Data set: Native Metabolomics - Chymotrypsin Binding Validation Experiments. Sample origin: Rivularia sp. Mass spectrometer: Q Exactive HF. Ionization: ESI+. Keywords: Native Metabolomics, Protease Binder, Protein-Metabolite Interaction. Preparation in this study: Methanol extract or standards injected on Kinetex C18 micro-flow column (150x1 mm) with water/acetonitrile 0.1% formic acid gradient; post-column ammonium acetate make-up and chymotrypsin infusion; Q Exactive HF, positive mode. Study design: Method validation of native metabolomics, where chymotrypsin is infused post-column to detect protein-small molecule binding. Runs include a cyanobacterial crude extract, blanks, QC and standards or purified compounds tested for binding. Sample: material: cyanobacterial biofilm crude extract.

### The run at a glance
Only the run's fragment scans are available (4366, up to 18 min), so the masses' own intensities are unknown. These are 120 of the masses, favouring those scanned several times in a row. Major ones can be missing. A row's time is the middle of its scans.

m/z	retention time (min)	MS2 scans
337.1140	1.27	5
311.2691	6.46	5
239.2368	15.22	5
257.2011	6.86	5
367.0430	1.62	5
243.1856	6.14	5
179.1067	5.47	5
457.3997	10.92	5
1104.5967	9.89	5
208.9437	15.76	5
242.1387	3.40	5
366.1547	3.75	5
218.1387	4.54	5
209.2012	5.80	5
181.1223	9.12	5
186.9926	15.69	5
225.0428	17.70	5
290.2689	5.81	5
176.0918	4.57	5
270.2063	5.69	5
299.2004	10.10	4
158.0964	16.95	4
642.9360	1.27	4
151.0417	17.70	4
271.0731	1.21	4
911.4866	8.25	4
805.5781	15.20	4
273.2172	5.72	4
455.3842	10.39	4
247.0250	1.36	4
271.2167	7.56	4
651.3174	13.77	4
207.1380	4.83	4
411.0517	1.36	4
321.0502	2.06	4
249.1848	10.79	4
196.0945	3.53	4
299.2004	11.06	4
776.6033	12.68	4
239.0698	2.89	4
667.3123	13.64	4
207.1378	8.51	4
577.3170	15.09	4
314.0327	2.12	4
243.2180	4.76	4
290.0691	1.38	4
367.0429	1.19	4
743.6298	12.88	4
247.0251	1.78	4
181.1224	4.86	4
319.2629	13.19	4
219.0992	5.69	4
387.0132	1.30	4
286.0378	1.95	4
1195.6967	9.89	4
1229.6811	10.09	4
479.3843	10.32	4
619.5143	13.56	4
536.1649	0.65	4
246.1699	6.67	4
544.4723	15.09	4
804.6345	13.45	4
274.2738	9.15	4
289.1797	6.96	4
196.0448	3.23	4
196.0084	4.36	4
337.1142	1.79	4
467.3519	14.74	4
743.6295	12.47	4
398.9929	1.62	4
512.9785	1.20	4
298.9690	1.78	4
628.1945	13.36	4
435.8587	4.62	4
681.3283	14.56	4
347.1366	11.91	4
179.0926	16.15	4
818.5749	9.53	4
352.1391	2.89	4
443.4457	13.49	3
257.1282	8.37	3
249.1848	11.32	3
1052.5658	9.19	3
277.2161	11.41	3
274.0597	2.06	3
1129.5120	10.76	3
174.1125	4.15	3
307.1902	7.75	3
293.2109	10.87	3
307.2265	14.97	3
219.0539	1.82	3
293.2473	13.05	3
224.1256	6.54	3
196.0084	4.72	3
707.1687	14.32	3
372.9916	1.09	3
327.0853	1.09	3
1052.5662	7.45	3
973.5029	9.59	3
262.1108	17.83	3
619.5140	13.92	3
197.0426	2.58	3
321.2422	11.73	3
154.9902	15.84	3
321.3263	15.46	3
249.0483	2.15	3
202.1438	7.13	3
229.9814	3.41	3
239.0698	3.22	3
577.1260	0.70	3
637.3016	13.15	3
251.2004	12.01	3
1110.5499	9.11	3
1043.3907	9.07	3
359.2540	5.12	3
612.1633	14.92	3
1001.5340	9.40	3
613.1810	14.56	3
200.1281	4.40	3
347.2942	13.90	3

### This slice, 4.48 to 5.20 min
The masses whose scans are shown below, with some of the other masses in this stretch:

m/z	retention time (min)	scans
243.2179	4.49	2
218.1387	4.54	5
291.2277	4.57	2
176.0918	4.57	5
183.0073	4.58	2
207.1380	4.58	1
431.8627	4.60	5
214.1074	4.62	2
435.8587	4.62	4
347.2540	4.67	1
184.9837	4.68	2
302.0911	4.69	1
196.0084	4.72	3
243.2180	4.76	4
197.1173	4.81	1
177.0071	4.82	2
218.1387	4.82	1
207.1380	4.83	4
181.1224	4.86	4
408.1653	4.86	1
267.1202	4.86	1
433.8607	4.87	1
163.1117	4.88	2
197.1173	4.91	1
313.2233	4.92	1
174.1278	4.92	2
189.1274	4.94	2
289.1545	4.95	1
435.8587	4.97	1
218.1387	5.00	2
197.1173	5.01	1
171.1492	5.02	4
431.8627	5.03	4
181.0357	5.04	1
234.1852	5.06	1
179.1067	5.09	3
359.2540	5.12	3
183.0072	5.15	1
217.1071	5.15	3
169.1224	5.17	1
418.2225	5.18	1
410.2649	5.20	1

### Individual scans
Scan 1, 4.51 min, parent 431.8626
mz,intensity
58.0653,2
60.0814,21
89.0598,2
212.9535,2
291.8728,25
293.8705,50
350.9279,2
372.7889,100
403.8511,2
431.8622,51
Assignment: Reads as inorganic or metal-containing ion. (p = 0.80)

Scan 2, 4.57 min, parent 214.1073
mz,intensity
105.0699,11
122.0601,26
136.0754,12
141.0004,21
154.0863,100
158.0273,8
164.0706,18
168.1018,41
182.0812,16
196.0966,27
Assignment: Ion C10H16NO4+, likely [M+H]+ of C10H15NO4; structure open. (p = 0.97).
Assigned peaks:
196.0966 = C10H14NO3+ (loss of H2O)
182.0812 = C9H12NO3+ (loss of CH4O)
168.1018 = C9H14NO2+ (loss of CH2O2)
164.0706 = C9H10NO2+
154.0863 = C8H12NO2+ (loss of C2H4O2)
136.0754 = C8H10NO+ (loss of C2H6O3)
122.0601 = C7H8NO+ (loss of C3H8O3)
105.0699 = C8H9+

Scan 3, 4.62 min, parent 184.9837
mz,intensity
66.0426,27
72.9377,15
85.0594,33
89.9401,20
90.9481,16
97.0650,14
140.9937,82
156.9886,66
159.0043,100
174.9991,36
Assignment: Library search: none. No confident formula. Precursor loses CO to 156.9886, CO2 to 140.9937.

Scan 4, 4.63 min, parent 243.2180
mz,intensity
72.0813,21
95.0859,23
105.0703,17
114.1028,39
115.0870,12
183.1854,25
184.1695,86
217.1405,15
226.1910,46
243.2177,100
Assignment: Ion C12H27N4O+, likely [M+H]+ of C12H26N4O; structure open. (p = 0.97).
Assigned peaks:
243.2177 = C12H27N4O+ precursor
226.1910 = C12H24N3O+ (loss of NH3)
184.1695 = C11H22NO+ (loss of CH5N3)
183.1854 = C11H23N2+ (loss of CH4N2O)
115.0870 = C5H11N2O+
114.1028 = C5H12N3+
105.0703 = C8H9+
95.0859 = C7H11+
72.0813 = C4H10N+

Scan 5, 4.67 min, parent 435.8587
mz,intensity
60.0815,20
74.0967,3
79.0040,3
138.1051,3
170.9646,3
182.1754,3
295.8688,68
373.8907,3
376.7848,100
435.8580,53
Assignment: Reads as inorganic or metal-containing ion. (p = 0.80)

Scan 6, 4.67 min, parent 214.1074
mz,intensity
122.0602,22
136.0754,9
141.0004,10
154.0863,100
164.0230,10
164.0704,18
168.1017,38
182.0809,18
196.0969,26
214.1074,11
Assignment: Ion C10H16NO4+, likely [M+H]+ of C10H15NO4; structure open. (p = 0.97).
Assigned peaks:
214.1074 = C10H16NO4+ precursor
196.0969 = C10H14NO3+ (loss of H2O)
182.0809 = C9H12NO3+ (loss of CH4O)
168.1017 = C9H14NO2+ (loss of CH2O2)
164.0704 = C9H10NO2+
154.0863 = C8H12NO2+ (loss of C2H4O2)
136.0754 = C8H10NO+ (loss of C2H6O3)
122.0602 = C7H8NO+ (loss of C3H8O3)

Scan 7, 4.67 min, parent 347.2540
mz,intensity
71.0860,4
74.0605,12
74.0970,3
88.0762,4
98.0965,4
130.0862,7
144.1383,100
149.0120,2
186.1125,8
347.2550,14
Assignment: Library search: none. Tentative formulas, best first: C17H35N2O5+ 0.83. Top candidate: [M+H]+ of C17H34N2O5. Assuming C17H35N2O5+: peaks explained: 186.1125 C9H16NO3+, 144.1383 C8H18NO+, 130.0862 C6H12NO2+, 88.0762 C4H10NO+, 74.0605 C3H8NO+.

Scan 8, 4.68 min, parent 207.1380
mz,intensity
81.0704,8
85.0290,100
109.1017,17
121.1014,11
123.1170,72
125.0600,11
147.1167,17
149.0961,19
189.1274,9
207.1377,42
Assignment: The ion is C13H19O2+. (p = 0.99).
Assigned peaks:
207.1377 = C13H19O2+ precursor
189.1274 = C13H17O+ (loss of H2O)
149.0961 = C10H13O+ (loss of C3H6O)
147.1167 = C11H15+ (loss of C2H4O2)
125.0600 = C7H9O2+ (loss of C6H10)
123.1170 = C9H15+ (loss of C4H4O2)
121.1014 = C9H13+ (loss of C4H6O2)
109.1017 = C8H13+ (loss of C5H6O2)
85.0290 = C4H5O2+
81.0704 = C6H9+

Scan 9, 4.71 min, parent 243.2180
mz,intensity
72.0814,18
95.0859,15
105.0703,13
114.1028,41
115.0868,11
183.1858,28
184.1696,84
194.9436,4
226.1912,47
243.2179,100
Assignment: Ion C12H27N4O+, likely [M+H]+ of C12H26N4O; structure open. (p = 0.99).
Assigned peaks:
243.2179 = C12H27N4O+ precursor
226.1912 = C12H24N3O+ (loss of NH3)
184.1696 = C11H22NO+ (loss of CH5N3)
183.1858 = C11H23N2+ (loss of CH4N2O)
115.0868 = C5H11N2O+
114.1028 = C5H12N3+
105.0703 = C8H9+
95.0859 = C7H11+
72.0814 = C4H10N+

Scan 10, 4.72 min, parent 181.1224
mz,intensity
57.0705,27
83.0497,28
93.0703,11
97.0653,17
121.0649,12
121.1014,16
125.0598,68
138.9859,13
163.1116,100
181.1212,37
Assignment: Ion C11H17O2+, likely [M+H]+ of C11H16O2; structure open. (p = 0.91).
Candidates for C11H16O2 [M+H]+, with the chance of each:
3-methyl-1-(7-oxabicyclo[2.2.1]heptan-2-yl)but-2-en-1-one, CC(C)=CC(=O)C1CC2CCC1O2: 10%
2,2-dimethyl-5,6,7,8-tetrahydro-3H-chromen-4-one, CC1(C)CC(=O)C2=C(CCCC2)O1: 6%
CC(C)=CC(=O)CC1CCCC1=O (in silico): 3%
none of these: 81%
Assigned peaks:
181.1212 = C11H17O2+ precursor
163.1116 = C11H15O+ (loss of H2O)
125.0598 = C7H9O2+ (loss of C4H8)
121.1014 = C9H13+ (loss of C2H4O2)
121.0649 = C8H9O+ (loss of C3H8O)
97.0653 = C6H9O+ (loss of C5H8O)
93.0703 = C7H9+ (loss of C4H8O2)
83.0497 = C5H7O+ (loss of C6H10O)
57.0705 = C4H9+

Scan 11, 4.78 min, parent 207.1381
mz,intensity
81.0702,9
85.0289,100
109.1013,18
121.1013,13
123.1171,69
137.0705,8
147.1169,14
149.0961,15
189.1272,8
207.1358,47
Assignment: The ion is C13H19O2+. (p = 0.99).
Assigned peaks:
189.1272 = C13H17O+ (loss of H2O)
149.0961 = C10H13O+ (loss of C3H6O)
147.1169 = C11H15+ (loss of C2H4O2)
123.1171 = C9H15+ (loss of C4H4O2)
121.1013 = C9H13+ (loss of C4H6O2)
109.1013 = C8H13+ (loss of C5H6O2)
85.0289 = C4H5O2+
81.0702 = C6H9+

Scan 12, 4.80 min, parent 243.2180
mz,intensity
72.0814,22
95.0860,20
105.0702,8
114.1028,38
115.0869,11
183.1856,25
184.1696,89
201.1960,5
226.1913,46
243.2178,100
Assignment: Ion C12H27N4O+, likely [M+H]+ of C12H26N4O; structure open. (p = 0.99).
Assigned peaks:
243.2178 = C12H27N4O+ precursor
226.1913 = C12H24N3O+ (loss of NH3)
201.1960 = C11H25N2O+ (loss of CH2N2)
184.1696 = C11H22NO+ (loss of CH5N3)
183.1856 = C11H23N2+ (loss of CH4N2O)
115.0869 = C5H11N2O+
114.1028 = C5H12N3+
105.0702 = C8H9+
95.0860 = C7H11+
72.0814 = C4H10N+

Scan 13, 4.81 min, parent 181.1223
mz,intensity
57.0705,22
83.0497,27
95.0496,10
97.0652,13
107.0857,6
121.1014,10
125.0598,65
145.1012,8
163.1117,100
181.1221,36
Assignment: Ion C11H17O2+, likely [M+H]+ of C11H16O2; structure open. (p = 0.94).
Candidates for C11H16O2 [M+H]+, with the chance of each:
3-methyl-1-(7-oxabicyclo[2.2.1]heptan-2-yl)but-2-en-1-one, CC(C)=CC(=O)C1CC2CCC1O2: 10%
2,2-dimethyl-5,6,7,8-tetrahydro-3H-chromen-4-one, CC1(C)CC(=O)C2=C(CCCC2)O1: 6%
CC(C)=CC(=O)CC1CCCC1=O (in silico): 3%
none of these: 81%
Assigned peaks:
181.1221 = C11H17O2+ precursor
163.1117 = C11H15O+ (loss of H2O)
145.1012 = C11H13+ (loss of 2 H2O)
125.0598 = C7H9O2+ (loss of C4H8)
121.1014 = C9H13+ (loss of C2H4O2)
107.0857 = C8H11+ (loss of C3H6O2)
97.0652 = C6H9O+ (loss of C5H8O)
95.0496 = C6H7O+ (loss of C5H10O)
83.0497 = C5H7O+ (loss of C6H10O)
57.0705 = C4H9+

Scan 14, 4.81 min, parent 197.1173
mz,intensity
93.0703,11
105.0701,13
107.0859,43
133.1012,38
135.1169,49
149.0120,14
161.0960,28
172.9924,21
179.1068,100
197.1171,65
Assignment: Putatively Loliolide (C11H16O3, [M+H]+): CC1(C)CC(O)CC2(C)OC(=O)C=C12. (Benzofurans).
Assigned peaks:
197.1171 = C11H17O3+ precursor
179.1068 = C11H15O2+ (loss of H2O)
161.0960 = C11H13O+ (loss of 2 H2O)
135.1169 = C10H15+ (loss of CH2O3)
133.1012 = C10H13+ (loss of CH2O2 + H2O)
107.0859 = C8H11+ (loss of C3H6O3)
105.0701 = C8H9+ (loss of C3H8O3)
93.0703 = C7H9+

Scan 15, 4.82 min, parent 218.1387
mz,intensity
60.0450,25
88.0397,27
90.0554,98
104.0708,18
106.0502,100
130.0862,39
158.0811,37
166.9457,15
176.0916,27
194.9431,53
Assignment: The ion is C10H20NO4+. (p = 1.00). Likely class: Carboxylic acids and derivatives.
Assigned peaks:
176.0916 = C7H14NO4+ (loss of C3H6)
158.0811 = C7H12NO3+ (loss of C3H8O)
130.0862 = C6H12NO2+ (loss of C4H8O2)
106.0502 = C3H8NO3+
104.0708 = C4H10NO2+
90.0554 = C3H8NO2+
88.0397 = C3H6NO2+
60.0450 = C2H6NO+

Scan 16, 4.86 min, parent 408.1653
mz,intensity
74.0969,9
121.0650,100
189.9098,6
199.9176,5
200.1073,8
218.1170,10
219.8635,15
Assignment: Best ion formula, uncertain: C20H26NO8+. (p = 0.58).
Assigned peaks:
200.1073 = C13H14NO+
121.0650 = C8H9O+
74.0969 = C4H12N+

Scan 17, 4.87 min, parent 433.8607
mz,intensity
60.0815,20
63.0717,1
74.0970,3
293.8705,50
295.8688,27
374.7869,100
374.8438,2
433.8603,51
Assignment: Reads as inorganic or metal-containing ion. (p = 0.80)

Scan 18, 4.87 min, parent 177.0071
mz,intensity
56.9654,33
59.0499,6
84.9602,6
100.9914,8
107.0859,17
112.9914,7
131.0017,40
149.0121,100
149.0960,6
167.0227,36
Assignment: Likely calcium adduct ion: CaC4H9O5+. (p = 0.97)

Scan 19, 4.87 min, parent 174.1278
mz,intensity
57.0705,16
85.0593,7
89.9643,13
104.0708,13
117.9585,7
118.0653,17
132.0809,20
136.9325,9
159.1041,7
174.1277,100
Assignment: [M+H]+ of C12H15N; best candidate, uncertain: 2,2,4-Trimethyl-1,2-dihydroquinoline, CC1=CC(C)(C)Nc2ccccc21.

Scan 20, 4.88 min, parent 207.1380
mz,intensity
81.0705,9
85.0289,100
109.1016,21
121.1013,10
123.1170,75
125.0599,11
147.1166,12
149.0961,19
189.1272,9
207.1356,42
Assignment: The ion is C13H19O2+. (p = 0.99).
Assigned peaks:
189.1272 = C13H17O+ (loss of H2O)
149.0961 = C10H13O+ (loss of C3H6O)
147.1166 = C11H15+ (loss of C2H4O2)
125.0599 = C7H9O2+ (loss of C6H10)
123.1170 = C9H15+ (loss of C4H4O2)
121.1013 = C9H13+ (loss of C4H6O2)
109.1016 = C8H13+ (loss of C5H6O2)
85.0289 = C4H5O2+
81.0705 = C6H9+

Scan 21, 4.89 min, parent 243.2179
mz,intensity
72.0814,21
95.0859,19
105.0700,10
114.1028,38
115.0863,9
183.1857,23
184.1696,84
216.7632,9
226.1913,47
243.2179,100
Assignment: Ion C12H27N4O+, likely [M+H]+ of C12H26N4O; structure open. (p = 0.99).
Assigned peaks:
243.2179 = C12H27N4O+ precursor
226.1913 = C12H24N3O+ (loss of NH3)
184.1696 = C11H22NO+ (loss of CH5N3)
183.1857 = C11H23N2+ (loss of CH4N2O)
115.0863 = C5H11N2O+
114.1028 = C5H12N3+
105.0700 = C8H9+
95.0859 = C7H11+
72.0814 = C4H10N+

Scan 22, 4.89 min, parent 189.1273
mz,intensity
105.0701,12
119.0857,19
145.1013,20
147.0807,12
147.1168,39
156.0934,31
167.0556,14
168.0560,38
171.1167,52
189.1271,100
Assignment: The ion is C13H17O+. (p = 1.00).
Assigned peaks:
189.1271 = C13H17O+ precursor
171.1167 = C13H15+ (loss of H2O)
156.0934 = C12H12+•
147.1168 = C11H15+ (loss of C2H2O)
147.0807 = C10H11O+ (loss of C3H6)
145.1013 = C11H13+ (loss of C2H4O)
119.0857 = C9H11+ (loss of C4H6O)
105.0701 = C8H9+ (loss of C5H8O)

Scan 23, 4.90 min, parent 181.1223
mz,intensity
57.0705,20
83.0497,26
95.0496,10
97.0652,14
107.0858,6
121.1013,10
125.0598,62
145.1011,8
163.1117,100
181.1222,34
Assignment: Ion C11H17O2+, likely [M+H]+ of C11H16O2; structure open. (p = 0.95).
Candidates for C11H16O2 [M+H]+, with the chance of each:
3-methyl-1-(7-oxabicyclo[2.2.1]heptan-2-yl)but-2-en-1-one, CC(C)=CC(=O)C1CC2CCC1O2: 10%
2,2-dimethyl-5,6,7,8-tetrahydro-3H-chromen-4-one, CC1(C)CC(=O)C2=C(CCCC2)O1: 6%
CC(C)=CC(=O)CC1CCCC1=O (in silico): 3%
none of these: 81%
Assigned peaks:
181.1222 = C11H17O2+ precursor
163.1117 = C11H15O+ (loss of H2O)
145.1011 = C11H13+ (loss of 2 H2O)
125.0598 = C7H9O2+ (loss of C4H8)
121.1013 = C9H13+ (loss of C2H4O2)
107.0858 = C8H11+ (loss of C3H6O2)
97.0652 = C6H9O+ (loss of C5H8O)
95.0496 = C6H7O+ (loss of C5H10O)
83.0497 = C5H7O+ (loss of C6H10O)
57.0705 = C4H9+

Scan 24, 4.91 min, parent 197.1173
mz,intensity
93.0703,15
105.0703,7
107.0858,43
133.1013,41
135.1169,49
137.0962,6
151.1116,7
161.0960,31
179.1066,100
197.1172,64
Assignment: Level 2: Loliolide | C11H16O3 | [M+H]+ | C1(C)(C)CC(O)CC2(C)OC(=O)C=C12. Class: Organoheterocyclic compounds > Benzofurans.
Assigned peaks:
197.1172 = C11H17O3+ precursor
179.1066 = C11H15O2+ (loss of H2O)
161.0960 = C11H13O+ (loss of 2 H2O)
151.1116 = C10H15O+ (loss of CH2O2)
137.0962 = C9H13O+ (loss of C2H4O2)
135.1169 = C10H15+ (loss of CH2O3)
133.1013 = C10H13+ (loss of CH2O2 + H2O)
107.0858 = C8H11+ (loss of C3H6O3)
105.0703 = C8H9+ (loss of C3H8O3)
93.0703 = C7H9+

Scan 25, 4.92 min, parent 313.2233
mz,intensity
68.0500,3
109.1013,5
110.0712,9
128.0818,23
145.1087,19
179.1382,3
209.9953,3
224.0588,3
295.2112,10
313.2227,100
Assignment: Best ion formula, uncertain: C15H29N4O3+. (p = 0.78).
Assigned peaks:
313.2227 = C15H29N4O3+ precursor
145.1087 = C5H13N4O+
128.0818 = C5H10N3O+
110.0712 = C5H8N3+
109.1013 = C8H13+
68.0500 = C4H6N+

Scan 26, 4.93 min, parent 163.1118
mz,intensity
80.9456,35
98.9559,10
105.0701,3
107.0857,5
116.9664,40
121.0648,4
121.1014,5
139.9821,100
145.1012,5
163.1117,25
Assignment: Best ion formula, uncertain: C11H15O+. Much of the strong signal is not assigned to this ion.

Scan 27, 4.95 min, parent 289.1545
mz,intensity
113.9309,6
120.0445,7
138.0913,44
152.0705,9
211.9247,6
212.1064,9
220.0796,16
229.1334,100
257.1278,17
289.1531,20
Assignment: Ion C16H21N2O3+, likely [M+H]+ of C16H20N2O3; structure open. (p = 0.83).
Assigned peaks:
289.1531 = C16H21N2O3+ precursor
229.1334 = C14H17N2O+ (loss of C2H4O2)
152.0705 = C8H10NO2+
138.0913 = C8H12NO+
120.0445 = C7H6NO+

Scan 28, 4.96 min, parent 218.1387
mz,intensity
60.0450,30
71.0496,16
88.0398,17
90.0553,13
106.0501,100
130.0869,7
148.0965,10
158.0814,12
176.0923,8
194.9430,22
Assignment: The ion is C10H20NO4+. (p = 1.00). Likely class: Carboxylic acids and derivatives.
Assigned peaks:
176.0923 = C7H14NO4+ (loss of C3H6)
158.0814 = C7H12NO3+ (loss of C3H8O)
148.0965 = C6H14NO3+ (loss of C4H6O)
130.0869 = C6H12NO2+ (loss of C4H8O2)
106.0501 = C3H8NO3+
90.0553 = C3H8NO2+
88.0398 = C3H6NO2+
71.0496 = C4H7O+
60.0450 = C2H6NO+

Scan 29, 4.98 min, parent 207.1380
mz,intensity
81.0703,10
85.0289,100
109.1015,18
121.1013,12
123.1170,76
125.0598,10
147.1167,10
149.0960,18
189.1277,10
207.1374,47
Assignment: The ion is C13H19O2+. (p = 0.99).
Assigned peaks:
207.1374 = C13H19O2+ precursor
189.1277 = C13H17O+ (loss of H2O)
149.0960 = C10H13O+ (loss of C3H6O)
147.1167 = C11H15+ (loss of C2H4O2)
125.0598 = C7H9O2+ (loss of C6H10)
123.1170 = C9H15+ (loss of C4H4O2)
121.1013 = C9H13+ (loss of C4H6O2)
109.1015 = C8H13+ (loss of C5H6O2)
85.0289 = C4H5O2+
81.0703 = C6H9+

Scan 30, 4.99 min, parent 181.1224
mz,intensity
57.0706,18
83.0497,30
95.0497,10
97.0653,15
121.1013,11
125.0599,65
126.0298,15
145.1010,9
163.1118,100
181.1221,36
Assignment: The ion is C11H17O2+. (p = 1.00).
Assigned peaks:
181.1221 = C11H17O2+ precursor
163.1118 = C11H15O+ (loss of H2O)
145.1010 = C11H13+ (loss of 2 H2O)
125.0599 = C7H9O2+ (loss of C4H8)
121.1013 = C9H13+ (loss of C2H4O2)
97.0653 = C6H9O+ (loss of C5H8O)
95.0497 = C6H7O+ (loss of C5H10O)
83.0497 = C5H7O+ (loss of C6H10O)
57.0706 = C4H9+

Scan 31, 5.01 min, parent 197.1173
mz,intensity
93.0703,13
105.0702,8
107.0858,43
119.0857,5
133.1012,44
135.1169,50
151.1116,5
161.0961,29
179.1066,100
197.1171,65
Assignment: C11H16O3, seen as [M+H]+. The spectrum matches Loliolide, O=C1C=C2C(C)(C)CC(O)CC2(C)O1 (MSI level 2). Compound class: Organoheterocyclic compounds / Benzofurans.
Assigned peaks:
197.1171 = C11H17O3+ precursor
179.1066 = C11H15O2+ (loss of H2O)
161.0961 = C11H13O+ (loss of 2 H2O)
151.1116 = C10H15O+ (loss of CH2O2)
135.1169 = C10H15+ (loss of CH2O3)
133.1012 = C10H13+ (loss of CH2O2 + H2O)
119.0857 = C9H11+ (loss of C2H6O3)
107.0858 = C8H11+ (loss of C3H6O3)
105.0702 = C8H9+ (loss of C3H8O3)
93.0703 = C7H9+

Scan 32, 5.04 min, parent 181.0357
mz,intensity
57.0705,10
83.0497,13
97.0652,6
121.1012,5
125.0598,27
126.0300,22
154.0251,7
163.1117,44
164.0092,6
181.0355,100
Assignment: Best ion formula, uncertain: C6H5N4O3+. This spectrum alone may not be enough to confirm it.

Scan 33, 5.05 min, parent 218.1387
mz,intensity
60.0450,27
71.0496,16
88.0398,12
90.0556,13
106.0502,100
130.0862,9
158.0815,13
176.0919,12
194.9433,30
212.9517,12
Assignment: The ion is C10H20NO4+. (p = 1.00). Likely class: Carboxylic acids and derivatives.
Assigned peaks:
176.0919 = C7H14NO4+ (loss of C3H6)
158.0815 = C7H12NO3+ (loss of C3H8O)
130.0862 = C6H12NO2+ (loss of C4H8O2)
106.0502 = C3H8NO3+
90.0556 = C3H8NO2+
88.0398 = C3H6NO2+
71.0496 = C4H7O+
60.0450 = C2H6NO+

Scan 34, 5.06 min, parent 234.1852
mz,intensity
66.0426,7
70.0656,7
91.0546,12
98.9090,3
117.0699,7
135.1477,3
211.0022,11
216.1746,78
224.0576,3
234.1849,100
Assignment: Ion C15H24NO+, likely [M+H]+ of C15H23NO; structure open. (p = 0.85).
Assigned peaks:
234.1849 = C15H24NO+ precursor
216.1746 = C15H22N+ (loss of H2O)
117.0699 = C9H9+
91.0546 = C7H7+
70.0656 = C4H8N+

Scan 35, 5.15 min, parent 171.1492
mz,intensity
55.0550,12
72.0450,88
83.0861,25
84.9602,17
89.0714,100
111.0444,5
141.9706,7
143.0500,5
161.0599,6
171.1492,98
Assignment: [M+H]+ of C9H18N2O; best candidate, uncertain: 3-Cyclohexyl-1,1-dimethylurea, CN(C)C(=O)NC1CCCCC1. This scan alone may not settle the call. (p = 0.62).
Candidates for C9H18N2O [M+H]+, with the chance of each:
3-Cyclohexyl-1,1-dimethylurea, CN(C)C(=O)NC1CCCCC1: 62%
none of these: 38%
Assigned peaks:
171.1492 = C9H19N2O+ precursor
89.0714 = C3H9N2O+ (loss of C6H10)
83.0861 = C6H11+ (loss of C3H8N2O)
72.0450 = C3H6NO+ (loss of C6H13N)
55.0550 = C4H7+

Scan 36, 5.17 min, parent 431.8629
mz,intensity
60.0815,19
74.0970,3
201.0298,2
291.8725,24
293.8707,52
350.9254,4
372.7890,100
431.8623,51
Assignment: Reads as inorganic or metal-containing ion. (p = 0.80)

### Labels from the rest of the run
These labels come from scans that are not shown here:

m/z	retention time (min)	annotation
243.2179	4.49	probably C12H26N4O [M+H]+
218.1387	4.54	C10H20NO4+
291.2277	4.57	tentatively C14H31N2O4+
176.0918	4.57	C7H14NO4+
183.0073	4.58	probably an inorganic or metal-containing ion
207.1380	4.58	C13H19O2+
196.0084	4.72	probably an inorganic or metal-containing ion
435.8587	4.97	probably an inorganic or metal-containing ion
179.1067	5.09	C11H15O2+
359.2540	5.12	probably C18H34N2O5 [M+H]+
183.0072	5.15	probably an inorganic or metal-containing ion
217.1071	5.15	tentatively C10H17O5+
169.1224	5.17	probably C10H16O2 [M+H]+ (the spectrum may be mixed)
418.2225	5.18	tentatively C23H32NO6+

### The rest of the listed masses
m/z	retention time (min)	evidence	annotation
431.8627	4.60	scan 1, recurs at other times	probably an inorganic or metal-containing ion (perhaps background, or a peak's tail)
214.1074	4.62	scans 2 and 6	probably C10H15NO4 [M+H]+
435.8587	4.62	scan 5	probably an inorganic or metal-containing ion
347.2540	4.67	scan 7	unlabelled
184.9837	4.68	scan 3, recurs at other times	unlabelled (perhaps background, or a peak's tail)
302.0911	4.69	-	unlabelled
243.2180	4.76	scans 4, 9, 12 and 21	probably C12H26N4O [M+H]+
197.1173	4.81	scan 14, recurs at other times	putatively Loliolide, C11H16O3 [M+H]+ (perhaps background, or a peak's tail)
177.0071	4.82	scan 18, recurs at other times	probably a calcium adduct ion (perhaps background, or a peak's tail)
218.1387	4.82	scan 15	C10H20NO4+
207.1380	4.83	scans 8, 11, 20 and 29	C13H19O2+
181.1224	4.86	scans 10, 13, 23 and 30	probably C11H16O2 [M+H]+
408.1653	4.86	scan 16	tentatively C20H26NO8+
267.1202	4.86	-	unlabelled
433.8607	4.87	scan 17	probably an inorganic or metal-containing ion
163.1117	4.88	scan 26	tentatively C11H15O+ (the spectrum may be mixed)
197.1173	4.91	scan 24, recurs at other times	putatively Loliolide, C11H16O3 [M+H]+ (perhaps background, or a peak's tail)
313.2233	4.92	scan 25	tentatively C15H29N4O3+
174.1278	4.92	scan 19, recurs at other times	tentatively 2,2,4-Trimethyl-1,2-dihydroquinoline, C12H15N [M+H]+, usually a lab contaminant (perhaps background, or a peak's tail)
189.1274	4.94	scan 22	C13H17O+
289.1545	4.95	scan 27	probably C16H20N2O3 [M+H]+
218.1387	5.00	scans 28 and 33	C10H20NO4+
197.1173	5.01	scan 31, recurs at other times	putatively Loliolide, C11H16O3 [M+H]+ (perhaps background, or a peak's tail)
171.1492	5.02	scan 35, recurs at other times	tentatively 3-Cyclohexyl-1,1-dimethylurea, C9H18N2O [M+H]+ (perhaps background, or a peak's tail)
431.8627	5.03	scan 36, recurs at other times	probably an inorganic or metal-containing ion (perhaps background, or a peak's tail)
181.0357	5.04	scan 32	tentatively C6H5N4O3+
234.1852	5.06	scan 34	probably C15H23NO [M+H]+
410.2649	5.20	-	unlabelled